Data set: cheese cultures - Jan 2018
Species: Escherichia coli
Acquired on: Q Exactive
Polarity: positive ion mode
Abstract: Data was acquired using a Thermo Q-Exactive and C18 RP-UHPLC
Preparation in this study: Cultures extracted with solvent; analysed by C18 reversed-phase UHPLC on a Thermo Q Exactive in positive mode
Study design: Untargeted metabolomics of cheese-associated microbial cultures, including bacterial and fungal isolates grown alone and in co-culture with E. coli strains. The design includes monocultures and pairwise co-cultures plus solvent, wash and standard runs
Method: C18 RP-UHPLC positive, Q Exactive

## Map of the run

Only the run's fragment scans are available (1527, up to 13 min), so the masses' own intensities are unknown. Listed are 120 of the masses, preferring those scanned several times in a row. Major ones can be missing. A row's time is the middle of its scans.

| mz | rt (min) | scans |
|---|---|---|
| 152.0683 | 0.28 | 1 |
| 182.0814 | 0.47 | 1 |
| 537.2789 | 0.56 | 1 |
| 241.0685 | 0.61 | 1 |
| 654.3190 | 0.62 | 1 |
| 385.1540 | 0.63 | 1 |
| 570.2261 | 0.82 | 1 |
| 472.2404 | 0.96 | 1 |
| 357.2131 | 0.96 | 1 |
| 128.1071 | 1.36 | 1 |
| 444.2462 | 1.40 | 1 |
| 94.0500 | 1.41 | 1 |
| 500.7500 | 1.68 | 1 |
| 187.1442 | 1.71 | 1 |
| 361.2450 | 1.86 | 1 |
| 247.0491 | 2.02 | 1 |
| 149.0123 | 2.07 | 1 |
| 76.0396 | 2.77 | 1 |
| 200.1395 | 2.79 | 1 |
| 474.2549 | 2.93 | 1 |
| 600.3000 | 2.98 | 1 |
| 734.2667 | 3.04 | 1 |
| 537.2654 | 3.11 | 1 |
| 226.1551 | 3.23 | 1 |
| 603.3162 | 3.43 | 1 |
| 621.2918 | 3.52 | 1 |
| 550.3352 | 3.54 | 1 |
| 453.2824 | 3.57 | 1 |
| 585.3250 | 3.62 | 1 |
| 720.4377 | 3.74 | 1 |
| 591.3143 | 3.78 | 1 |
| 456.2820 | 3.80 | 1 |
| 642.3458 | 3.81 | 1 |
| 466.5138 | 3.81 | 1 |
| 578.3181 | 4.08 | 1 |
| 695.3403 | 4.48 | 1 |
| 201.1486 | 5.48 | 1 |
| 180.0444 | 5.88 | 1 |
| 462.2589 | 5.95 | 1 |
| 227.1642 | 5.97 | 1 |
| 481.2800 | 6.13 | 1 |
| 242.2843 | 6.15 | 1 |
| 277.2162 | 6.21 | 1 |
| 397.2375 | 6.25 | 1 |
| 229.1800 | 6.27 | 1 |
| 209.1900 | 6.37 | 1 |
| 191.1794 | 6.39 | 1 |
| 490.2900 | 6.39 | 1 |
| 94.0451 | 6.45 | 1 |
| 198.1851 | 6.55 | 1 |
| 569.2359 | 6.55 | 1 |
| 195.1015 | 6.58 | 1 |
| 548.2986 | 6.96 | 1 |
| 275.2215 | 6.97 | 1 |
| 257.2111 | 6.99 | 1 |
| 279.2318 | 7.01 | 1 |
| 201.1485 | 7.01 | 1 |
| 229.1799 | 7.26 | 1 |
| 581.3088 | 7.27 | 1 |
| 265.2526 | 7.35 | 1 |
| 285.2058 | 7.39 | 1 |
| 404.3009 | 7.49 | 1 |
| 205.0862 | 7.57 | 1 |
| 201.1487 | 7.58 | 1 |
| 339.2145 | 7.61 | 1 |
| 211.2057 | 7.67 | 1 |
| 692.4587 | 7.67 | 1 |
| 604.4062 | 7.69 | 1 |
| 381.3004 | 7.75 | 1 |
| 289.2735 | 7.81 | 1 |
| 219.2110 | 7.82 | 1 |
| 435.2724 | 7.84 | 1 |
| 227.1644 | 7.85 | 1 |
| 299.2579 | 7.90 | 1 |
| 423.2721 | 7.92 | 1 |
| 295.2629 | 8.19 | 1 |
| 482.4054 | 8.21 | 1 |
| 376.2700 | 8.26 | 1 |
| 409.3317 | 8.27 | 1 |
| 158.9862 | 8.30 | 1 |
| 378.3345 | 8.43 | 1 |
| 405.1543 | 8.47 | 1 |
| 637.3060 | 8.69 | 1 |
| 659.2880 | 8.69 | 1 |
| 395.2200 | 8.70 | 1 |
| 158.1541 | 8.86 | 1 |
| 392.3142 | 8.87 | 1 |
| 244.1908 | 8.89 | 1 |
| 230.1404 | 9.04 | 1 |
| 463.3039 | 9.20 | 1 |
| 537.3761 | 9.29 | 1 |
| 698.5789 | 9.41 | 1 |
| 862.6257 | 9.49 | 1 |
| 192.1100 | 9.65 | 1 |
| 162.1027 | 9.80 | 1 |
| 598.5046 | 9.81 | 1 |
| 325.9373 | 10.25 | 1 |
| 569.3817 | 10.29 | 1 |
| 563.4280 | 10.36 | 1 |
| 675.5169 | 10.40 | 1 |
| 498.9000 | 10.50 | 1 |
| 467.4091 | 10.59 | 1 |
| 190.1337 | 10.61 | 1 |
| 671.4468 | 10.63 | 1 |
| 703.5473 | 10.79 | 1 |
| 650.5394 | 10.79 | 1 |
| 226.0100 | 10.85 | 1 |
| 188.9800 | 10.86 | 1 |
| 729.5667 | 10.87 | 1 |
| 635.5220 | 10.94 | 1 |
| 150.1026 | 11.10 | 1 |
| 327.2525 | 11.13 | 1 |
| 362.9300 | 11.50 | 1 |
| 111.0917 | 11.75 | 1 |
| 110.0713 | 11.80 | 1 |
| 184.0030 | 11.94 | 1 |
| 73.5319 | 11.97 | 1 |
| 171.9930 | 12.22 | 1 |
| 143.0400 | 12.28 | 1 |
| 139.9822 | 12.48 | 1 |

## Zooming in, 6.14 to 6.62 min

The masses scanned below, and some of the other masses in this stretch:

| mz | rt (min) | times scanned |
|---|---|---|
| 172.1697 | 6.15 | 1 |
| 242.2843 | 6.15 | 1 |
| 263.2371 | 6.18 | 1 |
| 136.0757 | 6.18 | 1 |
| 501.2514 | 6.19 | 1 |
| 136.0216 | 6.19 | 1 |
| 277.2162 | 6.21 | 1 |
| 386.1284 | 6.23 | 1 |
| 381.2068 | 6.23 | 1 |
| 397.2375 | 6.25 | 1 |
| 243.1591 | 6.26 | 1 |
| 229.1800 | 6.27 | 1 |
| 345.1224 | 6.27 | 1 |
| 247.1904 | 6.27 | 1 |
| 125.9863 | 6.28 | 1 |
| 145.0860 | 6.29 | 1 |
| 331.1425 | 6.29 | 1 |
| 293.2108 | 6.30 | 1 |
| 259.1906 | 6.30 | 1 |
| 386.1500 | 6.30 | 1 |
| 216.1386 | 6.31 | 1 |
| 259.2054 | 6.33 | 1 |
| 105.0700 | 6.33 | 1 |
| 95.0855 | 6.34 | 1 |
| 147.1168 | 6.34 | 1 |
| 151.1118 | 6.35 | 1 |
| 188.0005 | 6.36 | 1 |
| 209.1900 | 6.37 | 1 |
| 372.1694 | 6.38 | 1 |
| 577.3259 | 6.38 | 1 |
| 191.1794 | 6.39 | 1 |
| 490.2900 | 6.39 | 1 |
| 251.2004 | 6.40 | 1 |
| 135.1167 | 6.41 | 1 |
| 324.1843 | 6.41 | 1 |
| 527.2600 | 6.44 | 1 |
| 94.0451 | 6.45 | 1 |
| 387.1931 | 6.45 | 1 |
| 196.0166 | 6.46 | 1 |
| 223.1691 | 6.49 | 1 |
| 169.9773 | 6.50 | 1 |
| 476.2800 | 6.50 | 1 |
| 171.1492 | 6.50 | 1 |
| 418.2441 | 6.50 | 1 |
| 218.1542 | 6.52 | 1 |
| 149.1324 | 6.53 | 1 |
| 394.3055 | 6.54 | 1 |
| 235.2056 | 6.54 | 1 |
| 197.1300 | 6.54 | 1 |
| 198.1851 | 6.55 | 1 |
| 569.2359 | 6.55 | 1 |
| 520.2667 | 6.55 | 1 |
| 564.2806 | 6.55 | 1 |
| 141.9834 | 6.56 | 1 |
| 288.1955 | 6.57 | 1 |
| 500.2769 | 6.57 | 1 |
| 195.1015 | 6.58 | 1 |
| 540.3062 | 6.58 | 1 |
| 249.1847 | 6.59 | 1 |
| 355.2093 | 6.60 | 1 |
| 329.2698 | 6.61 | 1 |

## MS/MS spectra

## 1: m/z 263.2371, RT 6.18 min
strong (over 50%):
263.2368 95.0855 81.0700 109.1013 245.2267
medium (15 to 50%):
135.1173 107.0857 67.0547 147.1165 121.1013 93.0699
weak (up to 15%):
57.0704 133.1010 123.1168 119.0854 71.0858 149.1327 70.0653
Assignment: 2,4,6-Tri-tert-butylphenol, C18H30O, [M+H]+, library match (level 2). SMILES CC(C)(C)c1cc(C(C)(C)C)c(O)c(C(C)(C)C)c1.
Assigned peaks:
m/z 57.0704 C4H9+ (piece *C(C)(C)C)
m/z 67.0547 C5H7+
m/z 81.0700 C6H9+
m/z 93.0699 C7H9+
m/z 95.0855 C7H11+
m/z 107.0857 C8H11+
m/z 109.1013 C8H13+
m/z 119.0854 C9H11+
m/z 121.1013 C9H13+
m/z 123.1168 C9H15+
m/z 133.1010 C10H13+
m/z 135.1173 C10H15+
m/z 147.1165 C11H15+
m/z 149.1327 C11H17+
m/z 245.2267 C18H29+ loss of H2O
m/z 263.2368 C18H31O+ precursor

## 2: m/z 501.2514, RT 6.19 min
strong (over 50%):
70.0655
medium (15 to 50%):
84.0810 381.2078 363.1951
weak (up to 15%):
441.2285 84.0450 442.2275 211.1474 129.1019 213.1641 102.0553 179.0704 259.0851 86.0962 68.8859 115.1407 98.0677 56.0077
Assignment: Fragments with one fitting formula: 102.0553 C4H8NO2+, 86.0962 C5H12N+, 84.0810 C5H10N+, 84.0450 C4H6NO+, 70.0655 C4H8N+.

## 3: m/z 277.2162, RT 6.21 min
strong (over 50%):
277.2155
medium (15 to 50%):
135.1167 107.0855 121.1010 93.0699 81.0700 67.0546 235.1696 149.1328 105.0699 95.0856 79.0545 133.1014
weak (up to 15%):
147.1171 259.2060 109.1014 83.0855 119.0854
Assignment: The ion is C18H29O2+. (p = 1.00).
Assigned peaks:
m/z 67.0546 C5H7+
m/z 79.0545 C6H7+
m/z 81.0700 C6H9+
m/z 83.0855 C6H11+
m/z 93.0699 C7H9+
m/z 95.0856 C7H11+
m/z 105.0699 C8H9+
m/z 107.0855 C8H11+
m/z 109.1014 C8H13+
m/z 119.0854 C9H11+
m/z 121.1010 C9H13+
m/z 133.1014 C10H13+
m/z 135.1167 C10H15+
m/z 147.1171 C11H15+
m/z 149.1328 C11H17+
m/z 235.1696 C15H23O2+ loss of C3H6
m/z 259.2060 C18H27O+ loss of H2O
m/z 277.2155 C18H29O2+ precursor

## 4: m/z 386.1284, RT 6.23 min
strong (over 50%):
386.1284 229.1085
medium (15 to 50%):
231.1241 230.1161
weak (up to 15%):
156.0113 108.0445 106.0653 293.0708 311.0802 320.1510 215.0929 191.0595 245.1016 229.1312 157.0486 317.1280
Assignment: Level 3: related to the [M+H]+ ion of Sulfapyrazole, Cc1cc(NS(=O)(=O)c2ccc(N)cc2)n(-c2ccccc2)n1, with +C2H3NO (+57.0215 Da). That gives C18H19N5O3S ([M+H]+). The scaffold is a hypothesis.
Assigned peaks:
m/z 106.0653 C7H8N+
m/z 108.0445 C6H6NO+
m/z 156.0113 C6H6NO2S+
m/z 215.0929 C11H11N4O+
m/z 229.1085 C12H13N4O+
m/z 230.1161 C12H14N4O+•
m/z 231.1241 C12H15N4O+
m/z 293.0708 C12H13N4O3S+ loss of C6H7N
m/z 386.1284 C18H20N5O3S+ precursor

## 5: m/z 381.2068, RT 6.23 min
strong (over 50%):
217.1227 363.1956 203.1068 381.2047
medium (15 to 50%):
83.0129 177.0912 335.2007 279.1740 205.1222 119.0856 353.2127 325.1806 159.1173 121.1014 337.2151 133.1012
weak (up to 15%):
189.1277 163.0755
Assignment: The ion is C24H29O4+. (p = 1.00).
Assigned peaks:
m/z 83.0129 C4H3O2+
m/z 119.0856 C9H11+
m/z 121.1014 C9H13+
m/z 133.1012 C10H13+
m/z 159.1173 C12H15+
m/z 163.0755 C10H11O2+
m/z 177.0912 C11H13O2+
m/z 189.1277 C13H17O+
m/z 203.1068 C13H15O2+
m/z 205.1222 C13H17O2+
m/z 217.1227 C14H17O2+
m/z 279.1740 C20H23O+
m/z 325.1806 C21H25O3+ loss of C3H4O
m/z 335.2007 C23H27O2+ loss of CH2O2
m/z 337.2151 C23H29O2+ loss of CO2
m/z 353.2127 C23H29O3+ loss of CO
m/z 363.1956 C24H27O3+ loss of H2O
m/z 381.2047 C24H29O4+ precursor

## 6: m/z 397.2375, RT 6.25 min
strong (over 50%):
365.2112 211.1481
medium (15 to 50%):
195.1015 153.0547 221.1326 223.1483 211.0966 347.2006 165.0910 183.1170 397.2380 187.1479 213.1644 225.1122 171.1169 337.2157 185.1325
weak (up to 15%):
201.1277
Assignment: The ion is C25H33O4+. (p = 0.93).
Assigned peaks:
m/z 153.0547 C8H9O3+
m/z 165.0910 C10H13O2+
m/z 171.1169 C13H15+
m/z 183.1170 C14H15+
m/z 185.1325 C14H17+
m/z 187.1479 C14H19+
m/z 195.1015 C11H15O3+
m/z 201.1277 C14H17O+
m/z 211.0966 C11H15O4+
m/z 211.1481 C16H19+
m/z 213.1644 C16H21+
m/z 221.1326 C17H17+
m/z 223.1483 C17H19+
m/z 225.1122 C12H17O4+
m/z 337.2157 C23H29O2+ loss of C2H4O2
m/z 347.2006 C24H27O2+
m/z 365.2112 C24H29O3+ loss of CH4O
m/z 397.2380 C25H33O4+ precursor

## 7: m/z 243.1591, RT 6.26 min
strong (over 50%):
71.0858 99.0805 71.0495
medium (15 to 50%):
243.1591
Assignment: The ion is C13H23O4+. (p = 1.00).
Assigned peaks:
m/z 71.0495 C4H7O+
m/z 71.0858 C5H11+
m/z 99.0805 C6H11O+
m/z 243.1591 C13H23O4+ precursor
Possible structures for C13H24O5 [M+H-H2O]+ (probability):
0.12 (3-butanoyloxy-2-hydroxypropyl) hexanoate, CCCCCC(=O)OCC(O)COC(=O)CCC
0.04 (1-butanoyloxy-3-hydroxypropan-2-yl) hexanoate, CCCCCC(=O)OC(CO)COC(=O)CCC (in silico)
0.84 other

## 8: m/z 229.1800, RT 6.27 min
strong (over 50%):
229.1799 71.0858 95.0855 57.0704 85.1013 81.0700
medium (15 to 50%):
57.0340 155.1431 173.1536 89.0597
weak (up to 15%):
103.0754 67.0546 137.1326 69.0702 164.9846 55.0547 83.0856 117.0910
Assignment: The ion is C13H25O3+. (p = 1.00). Class: Glycerolipids.
Assigned peaks:
m/z 55.0547 C4H7+
m/z 57.0340 C3H5O+
m/z 57.0704 C4H9+
m/z 67.0546 C5H7+
m/z 69.0702 C5H9+
m/z 71.0858 C5H11+
m/z 81.0700 C6H9+
m/z 83.0856 C6H11+
m/z 85.1013 C6H13+
m/z 95.0855 C7H11+
m/z 103.0754 C5H11O2+
m/z 117.0910 C6H13O2+
m/z 137.1326 C10H17+ loss of C3H8O3
m/z 155.1431 C10H19O+ loss of C3H6O2
m/z 173.1536 C10H21O2+ loss of C3H4O
m/z 229.1799 C13H25O3+ precursor

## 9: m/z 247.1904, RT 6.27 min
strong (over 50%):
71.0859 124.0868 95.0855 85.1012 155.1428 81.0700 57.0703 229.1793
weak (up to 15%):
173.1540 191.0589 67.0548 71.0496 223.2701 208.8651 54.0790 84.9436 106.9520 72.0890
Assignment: Probably MG 10:0, C13H26O4, as [M+H]+. (p = 0.72).
Assigned peaks:
m/z 57.0703 C4H9+
m/z 67.0548 C5H7+
m/z 71.0496 C4H7O+
m/z 71.0859 C5H11+
m/z 81.0700 C6H9+
m/z 85.1012 C6H13+
m/z 95.0855 C7H11+
m/z 155.1428 C10H19O+ loss of C3H8O3
m/z 173.1540 C10H21O2+ loss of C3H6O2
m/z 229.1793 C13H25O3+ loss of H2O

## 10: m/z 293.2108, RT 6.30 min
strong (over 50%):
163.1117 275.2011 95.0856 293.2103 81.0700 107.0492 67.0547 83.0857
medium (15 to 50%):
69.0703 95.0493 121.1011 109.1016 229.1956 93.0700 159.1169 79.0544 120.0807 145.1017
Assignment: Formula only (level 4): ion C18H29O3+; adduct uncertain.
Assigned peaks:
m/z 67.0547 C5H7+
m/z 69.0703 C5H9+
m/z 79.0544 C6H7+
m/z 81.0700 C6H9+
m/z 83.0857 C6H11+
m/z 93.0700 C7H9+
m/z 95.0493 C6H7O+
m/z 95.0856 C7H11+
m/z 107.0492 C7H7O+
m/z 109.1016 C8H13+
m/z 121.1011 C9H13+
m/z 145.1017 C11H13+
m/z 159.1169 C12H15+
m/z 163.1117 C11H15O+
m/z 229.1956 C17H25+ loss of CH2O2 + H2O
m/z 275.2011 C18H27O2+ loss of H2O
m/z 293.2103 C18H29O3+ precursor

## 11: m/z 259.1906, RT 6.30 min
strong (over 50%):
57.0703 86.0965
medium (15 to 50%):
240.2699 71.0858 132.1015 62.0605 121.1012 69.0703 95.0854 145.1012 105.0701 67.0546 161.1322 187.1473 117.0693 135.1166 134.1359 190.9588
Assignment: Fragments with one fitting formula: 95.0854 C7H11+, 86.0965 C5H12N+, 71.0858 C5H11+, 69.0703 C5H9+, 67.0546 C5H7+, 57.0703 C4H9+.

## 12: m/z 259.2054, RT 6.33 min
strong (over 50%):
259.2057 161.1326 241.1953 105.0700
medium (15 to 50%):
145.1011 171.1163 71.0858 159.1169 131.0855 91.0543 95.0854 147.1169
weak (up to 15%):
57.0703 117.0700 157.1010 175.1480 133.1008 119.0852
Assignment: The ion is C18H27O+. (p = 1.00). Class: Fatty Acyls.
Assigned peaks:
m/z 57.0703 C4H9+
m/z 71.0858 C5H11+
m/z 91.0543 C7H7+
m/z 95.0854 C7H11+
m/z 105.0700 C8H9+
m/z 117.0700 C9H9+
m/z 119.0852 C9H11+
m/z 131.0855 C10H11+
m/z 133.1008 C10H13+
m/z 145.1011 C11H13+
m/z 147.1169 C11H15+
m/z 157.1010 C12H13+
m/z 159.1169 C12H15+
m/z 161.1326 C12H17+ loss of C6H10O
m/z 171.1163 C13H15+ loss of C5H12O
m/z 175.1480 C13H19+ loss of C5H8O
m/z 241.1953 C18H25+ loss of H2O
m/z 259.2057 C18H27O+ precursor

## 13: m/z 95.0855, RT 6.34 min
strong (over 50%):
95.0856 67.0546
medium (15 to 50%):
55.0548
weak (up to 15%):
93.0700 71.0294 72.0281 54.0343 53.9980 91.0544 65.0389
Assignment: The ion is C7H11+. (p = 1.00).
Assigned peaks:
m/z 55.0548 C4H7+ loss of C3H4
m/z 67.0546 C5H7+ loss of C2H4
m/z 95.0856 C7H11+ precursor

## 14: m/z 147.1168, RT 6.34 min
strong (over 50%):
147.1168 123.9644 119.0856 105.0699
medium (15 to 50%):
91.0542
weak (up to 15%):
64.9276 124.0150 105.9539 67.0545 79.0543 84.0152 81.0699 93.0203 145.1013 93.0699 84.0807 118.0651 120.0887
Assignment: Ion formula probably C11H15+. (p = 0.89).
Assigned peaks:
m/z 67.0545 C5H7+ loss of C6H8
m/z 79.0543 C6H7+ loss of C5H8
m/z 81.0699 C6H9+ loss of C5H6
m/z 91.0542 C7H7+ loss of C4H8
m/z 93.0699 C7H9+ loss of C4H6
m/z 105.0699 C8H9+ loss of C3H6
m/z 119.0856 C9H11+ loss of C2H4
m/z 147.1168 C11H15+ precursor

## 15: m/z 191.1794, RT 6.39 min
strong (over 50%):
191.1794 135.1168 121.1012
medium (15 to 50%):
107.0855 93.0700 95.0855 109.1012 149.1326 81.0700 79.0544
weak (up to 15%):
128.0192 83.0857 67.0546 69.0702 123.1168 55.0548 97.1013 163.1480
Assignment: The ion is C14H23+. (p = 1.00).
Assigned peaks:
m/z 55.0548 C4H7+
m/z 67.0546 C5H7+
m/z 69.0702 C5H9+
m/z 79.0544 C6H7+
m/z 81.0700 C6H9+
m/z 83.0857 C6H11+
m/z 93.0700 C7H9+ loss of C7H14
m/z 95.0855 C7H11+ loss of C7H12
m/z 97.1013 C7H13+ loss of C7H10
m/z 107.0855 C8H11+ loss of C6H12
m/z 109.1012 C8H13+ loss of C6H10
m/z 121.1012 C9H13+ loss of C5H10
m/z 123.1168 C9H15+ loss of C5H8
m/z 135.1168 C10H15+ loss of C4H8
m/z 149.1326 C11H17+ loss of C3H6
m/z 163.1480 C12H19+ loss of C2H4
m/z 191.1794 C14H23+ precursor

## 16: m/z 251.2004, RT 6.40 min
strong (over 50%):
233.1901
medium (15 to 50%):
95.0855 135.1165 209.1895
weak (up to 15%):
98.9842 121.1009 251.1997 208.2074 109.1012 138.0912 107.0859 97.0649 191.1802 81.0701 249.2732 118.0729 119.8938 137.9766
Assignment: Ion C16H27O2+, likely [M+H]+ of C16H26O2; structure open. (p = 0.74).
Assigned peaks:
m/z 81.0701 C6H9+
m/z 95.0855 C7H11+
m/z 97.0649 C6H9O+
m/z 107.0859 C8H11+
m/z 109.1012 C8H13+
m/z 121.1009 C9H13+
m/z 135.1165 C10H15+
m/z 191.1802 C14H23+ loss of C2H4O2
m/z 209.1895 C14H25O+ loss of C2H2O
m/z 233.1901 C16H25O+ loss of H2O
m/z 251.1997 C16H27O2+ precursor
Possible structures for C16H26O2 [M+H]+ (probability):
0.15 Sclareolide, CC1(C)CCCC2(C)C1CCC1(C)OC(=O)CC12
0.85 other

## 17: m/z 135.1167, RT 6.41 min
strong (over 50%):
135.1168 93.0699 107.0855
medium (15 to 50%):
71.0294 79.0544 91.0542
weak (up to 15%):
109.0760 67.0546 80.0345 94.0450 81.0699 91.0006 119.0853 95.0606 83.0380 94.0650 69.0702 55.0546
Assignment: The ion is C10H15+. (p = 0.99).
Assigned peaks:
m/z 55.0546 C4H7+ loss of C6H8
m/z 67.0546 C5H7+ loss of C5H8
m/z 69.0702 C5H9+ loss of C5H6
m/z 79.0544 C6H7+ loss of C4H8
m/z 81.0699 C6H9+ loss of C4H6
m/z 91.0542 C7H7+ loss of C3H8
m/z 93.0699 C7H9+ loss of C3H6
m/z 107.0855 C8H11+ loss of C2H4
m/z 119.0853 C9H11+ loss of CH4
m/z 135.1168 C10H15+ precursor

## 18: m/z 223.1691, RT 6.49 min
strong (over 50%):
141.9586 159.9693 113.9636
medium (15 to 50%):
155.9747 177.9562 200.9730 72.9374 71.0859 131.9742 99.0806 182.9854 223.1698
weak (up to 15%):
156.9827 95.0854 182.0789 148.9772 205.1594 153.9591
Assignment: The ion is C14H23O2+. This scan alone may not settle the call. Much of the strong signal is not assigned to this ion.

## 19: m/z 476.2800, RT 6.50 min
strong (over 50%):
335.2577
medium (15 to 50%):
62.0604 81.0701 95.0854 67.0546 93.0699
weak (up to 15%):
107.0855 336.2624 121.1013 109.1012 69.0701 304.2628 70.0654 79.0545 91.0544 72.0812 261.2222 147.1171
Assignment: A weak lead: LPE 18:3, C23H42NO7P, [M+H]+. (p = 0.53).
Assigned peaks:
m/z 62.0604 C2H8NO+
m/z 67.0546 C5H7+
m/z 69.0701 C5H9+
m/z 70.0654 C4H8N+
m/z 72.0812 C4H10N+
m/z 79.0545 C6H7+
m/z 81.0701 C6H9+
m/z 91.0544 C7H7+
m/z 93.0699 C7H9+
m/z 95.0854 C7H11+
m/z 107.0855 C8H11+
m/z 109.1012 C8H13+
m/z 121.1013 C9H13+
m/z 261.2222 C18H29O+
m/z 304.2628 C20H34NO+
m/z 335.2577 C21H35O3+

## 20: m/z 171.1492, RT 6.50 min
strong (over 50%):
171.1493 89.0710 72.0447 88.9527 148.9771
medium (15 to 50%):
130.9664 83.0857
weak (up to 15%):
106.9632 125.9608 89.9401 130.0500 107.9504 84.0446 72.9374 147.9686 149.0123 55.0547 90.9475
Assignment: The ion is C9H19N2O+. (p = 0.96).
Assigned peaks:
m/z 72.0447 C3H6NO+ loss of C6H13N
m/z 83.0857 C6H11+ loss of C3H8N2O
m/z 84.0446 C4H6NO+ loss of C5H13N
m/z 89.0710 C3H9N2O+ loss of C6H10
m/z 171.1493 C9H19N2O+ precursor
Possible structures for C9H18N2O [M+H]+ (probability):
0.38 3-Cyclohexyl-1,1-dimethylurea, CN(C)C(=O)NC1CCCCC1
0.62 other

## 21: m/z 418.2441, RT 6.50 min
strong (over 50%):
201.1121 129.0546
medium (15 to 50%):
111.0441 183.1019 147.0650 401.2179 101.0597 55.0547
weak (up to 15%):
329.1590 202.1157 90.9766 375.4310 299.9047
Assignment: Tentative: (AA-BD)2 cylic (C20H32O8, [M+NH4]+), O=C1CCCCC(=O)OCCCCOC(=O)CCCCC(=O)OCCCCO1, or a close isomer.
Assigned peaks:
m/z 55.0547 C4H7+
m/z 101.0597 C5H9O2+
m/z 111.0441 C6H7O2+
m/z 129.0546 C6H9O3+
m/z 147.0650 C6H11O4+
m/z 183.1019 C10H15O3+
m/z 201.1121 C10H17O4+
m/z 401.2179 C20H33O8+ loss of NH3

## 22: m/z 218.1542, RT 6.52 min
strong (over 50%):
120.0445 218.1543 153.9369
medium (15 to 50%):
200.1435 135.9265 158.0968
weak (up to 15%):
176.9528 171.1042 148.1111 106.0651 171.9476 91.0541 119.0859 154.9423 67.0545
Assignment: The ion is C14H20NO+. (p = 0.99).
Assigned peaks:
m/z 91.0541 C7H7+
m/z 106.0651 C7H8N+
m/z 119.0859 C9H11+ loss of C5H9NO
m/z 120.0445 C7H6NO+ loss of C7H14
m/z 158.0968 C11H12N+ loss of C3H8O
m/z 200.1435 C14H18N+ loss of H2O
m/z 218.1543 C14H20NO+ precursor

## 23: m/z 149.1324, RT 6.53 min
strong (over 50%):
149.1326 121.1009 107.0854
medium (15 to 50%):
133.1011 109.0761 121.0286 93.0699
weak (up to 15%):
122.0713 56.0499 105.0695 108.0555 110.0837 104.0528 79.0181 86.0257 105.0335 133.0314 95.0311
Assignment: The ion is C11H17+. (p = 1.00).
Assigned peaks:
m/z 93.0699 C7H9+ loss of C4H8
m/z 105.0695 C8H9+ loss of C3H8
m/z 107.0854 C8H11+ loss of C3H6
m/z 121.1009 C9H13+ loss of C2H4
m/z 133.1011 C10H13+ loss of CH4
m/z 149.1326 C11H17+ precursor

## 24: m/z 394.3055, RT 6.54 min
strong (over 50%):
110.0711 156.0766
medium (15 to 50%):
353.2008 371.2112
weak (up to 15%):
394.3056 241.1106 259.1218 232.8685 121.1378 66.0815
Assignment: Ion C22H40N3O3+, likely [M+H]+ of C22H39N3O3; structure open. (p = 0.72).
Assigned peaks:
m/z 110.0711 C5H8N3+
m/z 156.0766 C6H10N3O2+
m/z 394.3056 C22H40N3O3+ precursor
Possible structures for C22H39N3O3 [M+H]+ (probability):
0.14 C16:0 N-Acyl Histidine, CCCCCCCCCCCCCCCC(=O)NC(Cc1cnc[nH]1)C(=O)O
0.86 other

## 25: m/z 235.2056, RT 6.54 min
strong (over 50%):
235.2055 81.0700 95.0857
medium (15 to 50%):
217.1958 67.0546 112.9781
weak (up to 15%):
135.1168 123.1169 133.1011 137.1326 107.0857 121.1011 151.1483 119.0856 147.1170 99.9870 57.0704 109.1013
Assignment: The ion is C16H27O+. (p = 0.99).
Assigned peaks:
m/z 57.0704 C4H9+
m/z 67.0546 C5H7+
m/z 81.0700 C6H9+
m/z 95.0857 C7H11+
m/z 107.0857 C8H11+
m/z 109.1013 C8H13+
m/z 119.0856 C9H11+
m/z 121.1011 C9H13+
m/z 123.1169 C9H15+
m/z 133.1011 C10H13+
m/z 135.1168 C10H15+
m/z 137.1326 C10H17+ loss of C6H10O
m/z 147.1170 C11H15+ loss of C5H12O
m/z 151.1483 C11H19+ loss of C5H8O
m/z 217.1958 C16H25+ loss of H2O
m/z 235.2055 C16H27O+ precursor

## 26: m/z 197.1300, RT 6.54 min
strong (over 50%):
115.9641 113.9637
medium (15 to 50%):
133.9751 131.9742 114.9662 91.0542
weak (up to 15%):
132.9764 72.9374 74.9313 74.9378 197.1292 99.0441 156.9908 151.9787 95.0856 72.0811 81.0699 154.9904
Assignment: Fragments with one fitting formula: 99.0441 C5H7O2+, 91.0542 C7H7+.

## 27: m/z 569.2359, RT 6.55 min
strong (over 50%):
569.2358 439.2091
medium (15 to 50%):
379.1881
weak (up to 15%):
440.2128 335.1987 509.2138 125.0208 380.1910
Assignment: Ion C29H38NaO10+, likely [M+Na]+ of C29H38O10; structure open. (p = 0.99).
Assigned peaks:
m/z 125.0208 C4H6NaO3+
m/z 335.1987 C21H28NaO2+
m/z 379.1881 C22H28NaO4+
m/z 439.2091 C24H32NaO6+
m/z 509.2138 C27H34NaO8+ loss of C2H4O2
m/z 569.2358 C29H38NaO10+ precursor

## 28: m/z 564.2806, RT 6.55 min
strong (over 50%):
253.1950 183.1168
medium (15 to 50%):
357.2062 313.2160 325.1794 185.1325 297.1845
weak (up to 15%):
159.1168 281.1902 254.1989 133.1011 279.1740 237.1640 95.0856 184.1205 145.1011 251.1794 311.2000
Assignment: Appears at about the same time as scan 27, and the two masses fit one molecule, C29H38O10, as [M+Na]+ there and [M+NH4]+ here. The ion is then C29H42NO10+.
Assigned peaks:
m/z 95.0856 C7H11+
m/z 133.1011 C10H13+
m/z 145.1011 C11H13+
m/z 159.1168 C12H15+
m/z 183.1168 C14H15+
m/z 185.1325 C14H17+
m/z 237.1640 C18H21+
m/z 251.1794 C19H23+
m/z 253.1950 C19H25+
m/z 279.1740 C20H23O+
m/z 281.1902 C20H25O+
m/z 297.1845 C20H25O2+
m/z 311.2000 C21H27O2+
m/z 313.2160 C21H29O2+
m/z 325.1794 C21H25O3+
m/z 357.2062 C22H29O4+

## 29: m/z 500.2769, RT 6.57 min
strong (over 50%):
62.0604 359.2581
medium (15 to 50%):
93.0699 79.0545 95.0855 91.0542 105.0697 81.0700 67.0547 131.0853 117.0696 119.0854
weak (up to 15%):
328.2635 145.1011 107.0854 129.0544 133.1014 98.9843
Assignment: Fragments are those of a lysophosphatidylethanolamine. Mass fits LPE 20:5, C25H42NO7P, as [M+H]+.
Assigned peaks:
m/z 62.0604 C2H8NO+
m/z 67.0547 C5H7+
m/z 79.0545 C6H7+
m/z 81.0700 C6H9+
m/z 91.0542 C7H7+
m/z 93.0699 C7H9+
m/z 95.0855 C7H11+
m/z 98.9843 H4O4P+
m/z 105.0697 C8H9+
m/z 107.0854 C8H11+
m/z 117.0696 C9H9+
m/z 119.0854 C9H11+
m/z 129.0544 C6H9O3+
m/z 131.0853 C10H11+
m/z 133.1014 C10H13+
m/z 145.1011 C11H13+
m/z 328.2635 C22H34NO+
m/z 359.2581 C23H35O3+

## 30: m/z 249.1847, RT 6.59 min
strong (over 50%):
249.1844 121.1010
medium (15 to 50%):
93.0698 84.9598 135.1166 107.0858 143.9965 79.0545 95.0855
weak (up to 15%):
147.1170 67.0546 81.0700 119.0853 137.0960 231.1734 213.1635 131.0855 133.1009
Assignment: The ion is C16H25O2+. (p = 1.00).
Assigned peaks:
m/z 67.0546 C5H7+
m/z 79.0545 C6H7+
m/z 81.0700 C6H9+
m/z 93.0698 C7H9+
m/z 95.0855 C7H11+
m/z 107.0858 C8H11+
m/z 119.0853 C9H11+
m/z 121.1010 C9H13+
m/z 131.0855 C10H11+
m/z 133.1009 C10H13+
m/z 135.1166 C10H15+
m/z 137.0960 C9H13O+
m/z 147.1170 C11H15+
m/z 213.1635 C16H21+ loss of 2 H2O
m/z 249.1844 C16H25O2+ precursor

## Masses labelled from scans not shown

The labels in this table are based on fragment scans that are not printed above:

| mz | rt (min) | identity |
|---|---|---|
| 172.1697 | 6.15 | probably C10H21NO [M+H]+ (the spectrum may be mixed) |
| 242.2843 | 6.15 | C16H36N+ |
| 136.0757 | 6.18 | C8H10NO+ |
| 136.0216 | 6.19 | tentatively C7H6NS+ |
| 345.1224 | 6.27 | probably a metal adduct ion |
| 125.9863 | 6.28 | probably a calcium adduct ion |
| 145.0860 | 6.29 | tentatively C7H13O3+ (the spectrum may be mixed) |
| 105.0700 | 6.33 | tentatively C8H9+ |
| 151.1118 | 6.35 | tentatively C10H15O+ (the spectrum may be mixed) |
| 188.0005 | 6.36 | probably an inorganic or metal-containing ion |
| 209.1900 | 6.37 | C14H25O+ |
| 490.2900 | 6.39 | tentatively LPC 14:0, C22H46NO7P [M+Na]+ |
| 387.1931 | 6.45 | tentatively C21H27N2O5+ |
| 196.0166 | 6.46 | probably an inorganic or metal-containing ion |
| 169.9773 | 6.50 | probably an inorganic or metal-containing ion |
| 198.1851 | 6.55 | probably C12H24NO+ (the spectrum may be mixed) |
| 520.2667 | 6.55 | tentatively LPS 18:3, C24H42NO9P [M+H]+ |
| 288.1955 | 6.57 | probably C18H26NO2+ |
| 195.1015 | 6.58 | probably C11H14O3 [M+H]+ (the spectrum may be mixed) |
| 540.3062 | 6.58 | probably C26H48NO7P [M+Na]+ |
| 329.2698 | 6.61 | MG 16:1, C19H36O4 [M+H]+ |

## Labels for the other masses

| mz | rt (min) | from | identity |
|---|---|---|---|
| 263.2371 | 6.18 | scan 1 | putatively 2,4,6-Tri-tert-butylphenol, C18H30O [M+H]+, usually a lab contaminant |
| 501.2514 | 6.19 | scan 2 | no label |
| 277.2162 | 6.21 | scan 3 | C18H29O2+ |
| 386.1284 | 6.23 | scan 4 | probably C18H19N5O3S [M+H]+ |
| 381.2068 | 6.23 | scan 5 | C24H29O4+ |
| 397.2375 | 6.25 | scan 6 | C25H33O4+ |
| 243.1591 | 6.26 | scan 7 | C13H23O4+ |
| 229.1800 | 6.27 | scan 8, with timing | probably [M+H-H2O]+ of the molecule that gives 247.1904 (likely MG 10:0) |
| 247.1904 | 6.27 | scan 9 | likely MG 10:0, C13H26O4 [M+H]+ |
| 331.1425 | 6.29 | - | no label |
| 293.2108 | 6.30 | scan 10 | C18H29O3+ |
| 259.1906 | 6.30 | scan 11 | no label |
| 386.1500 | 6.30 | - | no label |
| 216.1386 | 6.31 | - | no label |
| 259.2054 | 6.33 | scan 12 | C18H27O+ |
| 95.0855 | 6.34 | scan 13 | C7H11+ |
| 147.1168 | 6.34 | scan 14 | tentatively C11H15+ |
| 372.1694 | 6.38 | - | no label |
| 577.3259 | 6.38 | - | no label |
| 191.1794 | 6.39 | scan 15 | C14H23+ |
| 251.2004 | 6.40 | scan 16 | probably C16H26O2 [M+H]+ |
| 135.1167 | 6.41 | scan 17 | C10H15+ |
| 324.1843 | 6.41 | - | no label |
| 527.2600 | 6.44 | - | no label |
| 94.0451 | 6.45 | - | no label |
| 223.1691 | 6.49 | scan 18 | probably C14H23O2+ (the spectrum may be mixed) |
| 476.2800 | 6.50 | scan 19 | tentatively LPE 18:3, C23H42NO7P [M+H]+ |
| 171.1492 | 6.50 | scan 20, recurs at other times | C9H19N2O+ (perhaps background, or a peak's tail) |
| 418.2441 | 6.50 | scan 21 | tentatively (AA-BD)2 cylic or an isomer, C20H32O8 [M+NH4]+, usually a lab contaminant |
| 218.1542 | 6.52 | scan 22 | C14H20NO+ |
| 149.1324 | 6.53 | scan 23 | C11H17+ |
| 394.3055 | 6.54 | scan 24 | probably C22H39N3O3 [M+H]+ |
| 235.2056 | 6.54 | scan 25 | C16H27O+ |
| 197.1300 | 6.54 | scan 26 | no label |
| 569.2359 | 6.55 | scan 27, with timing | probably [M+Na]+ of the molecule that gives 564.2806 (C29H38O10) |
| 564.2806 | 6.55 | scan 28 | probably C29H38O10 [M+NH4]+ |
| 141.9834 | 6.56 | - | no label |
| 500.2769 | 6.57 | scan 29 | LPE 20:5, C25H42NO7P [M+H]+ |
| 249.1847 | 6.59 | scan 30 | C16H25O2+ |
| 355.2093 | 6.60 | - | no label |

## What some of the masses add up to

- At 6.27 min, 2 masses probably come from one molecule, likely MG 10:0 (C13H26O4): 247.1904 [M+H]+ and 229.1800 [M+H-H2O]+.
- At 6.55 min, 2 masses probably come from one molecule, C29H38O10: 564.2806 [M+NH4]+ and 569.2359 [M+Na]+.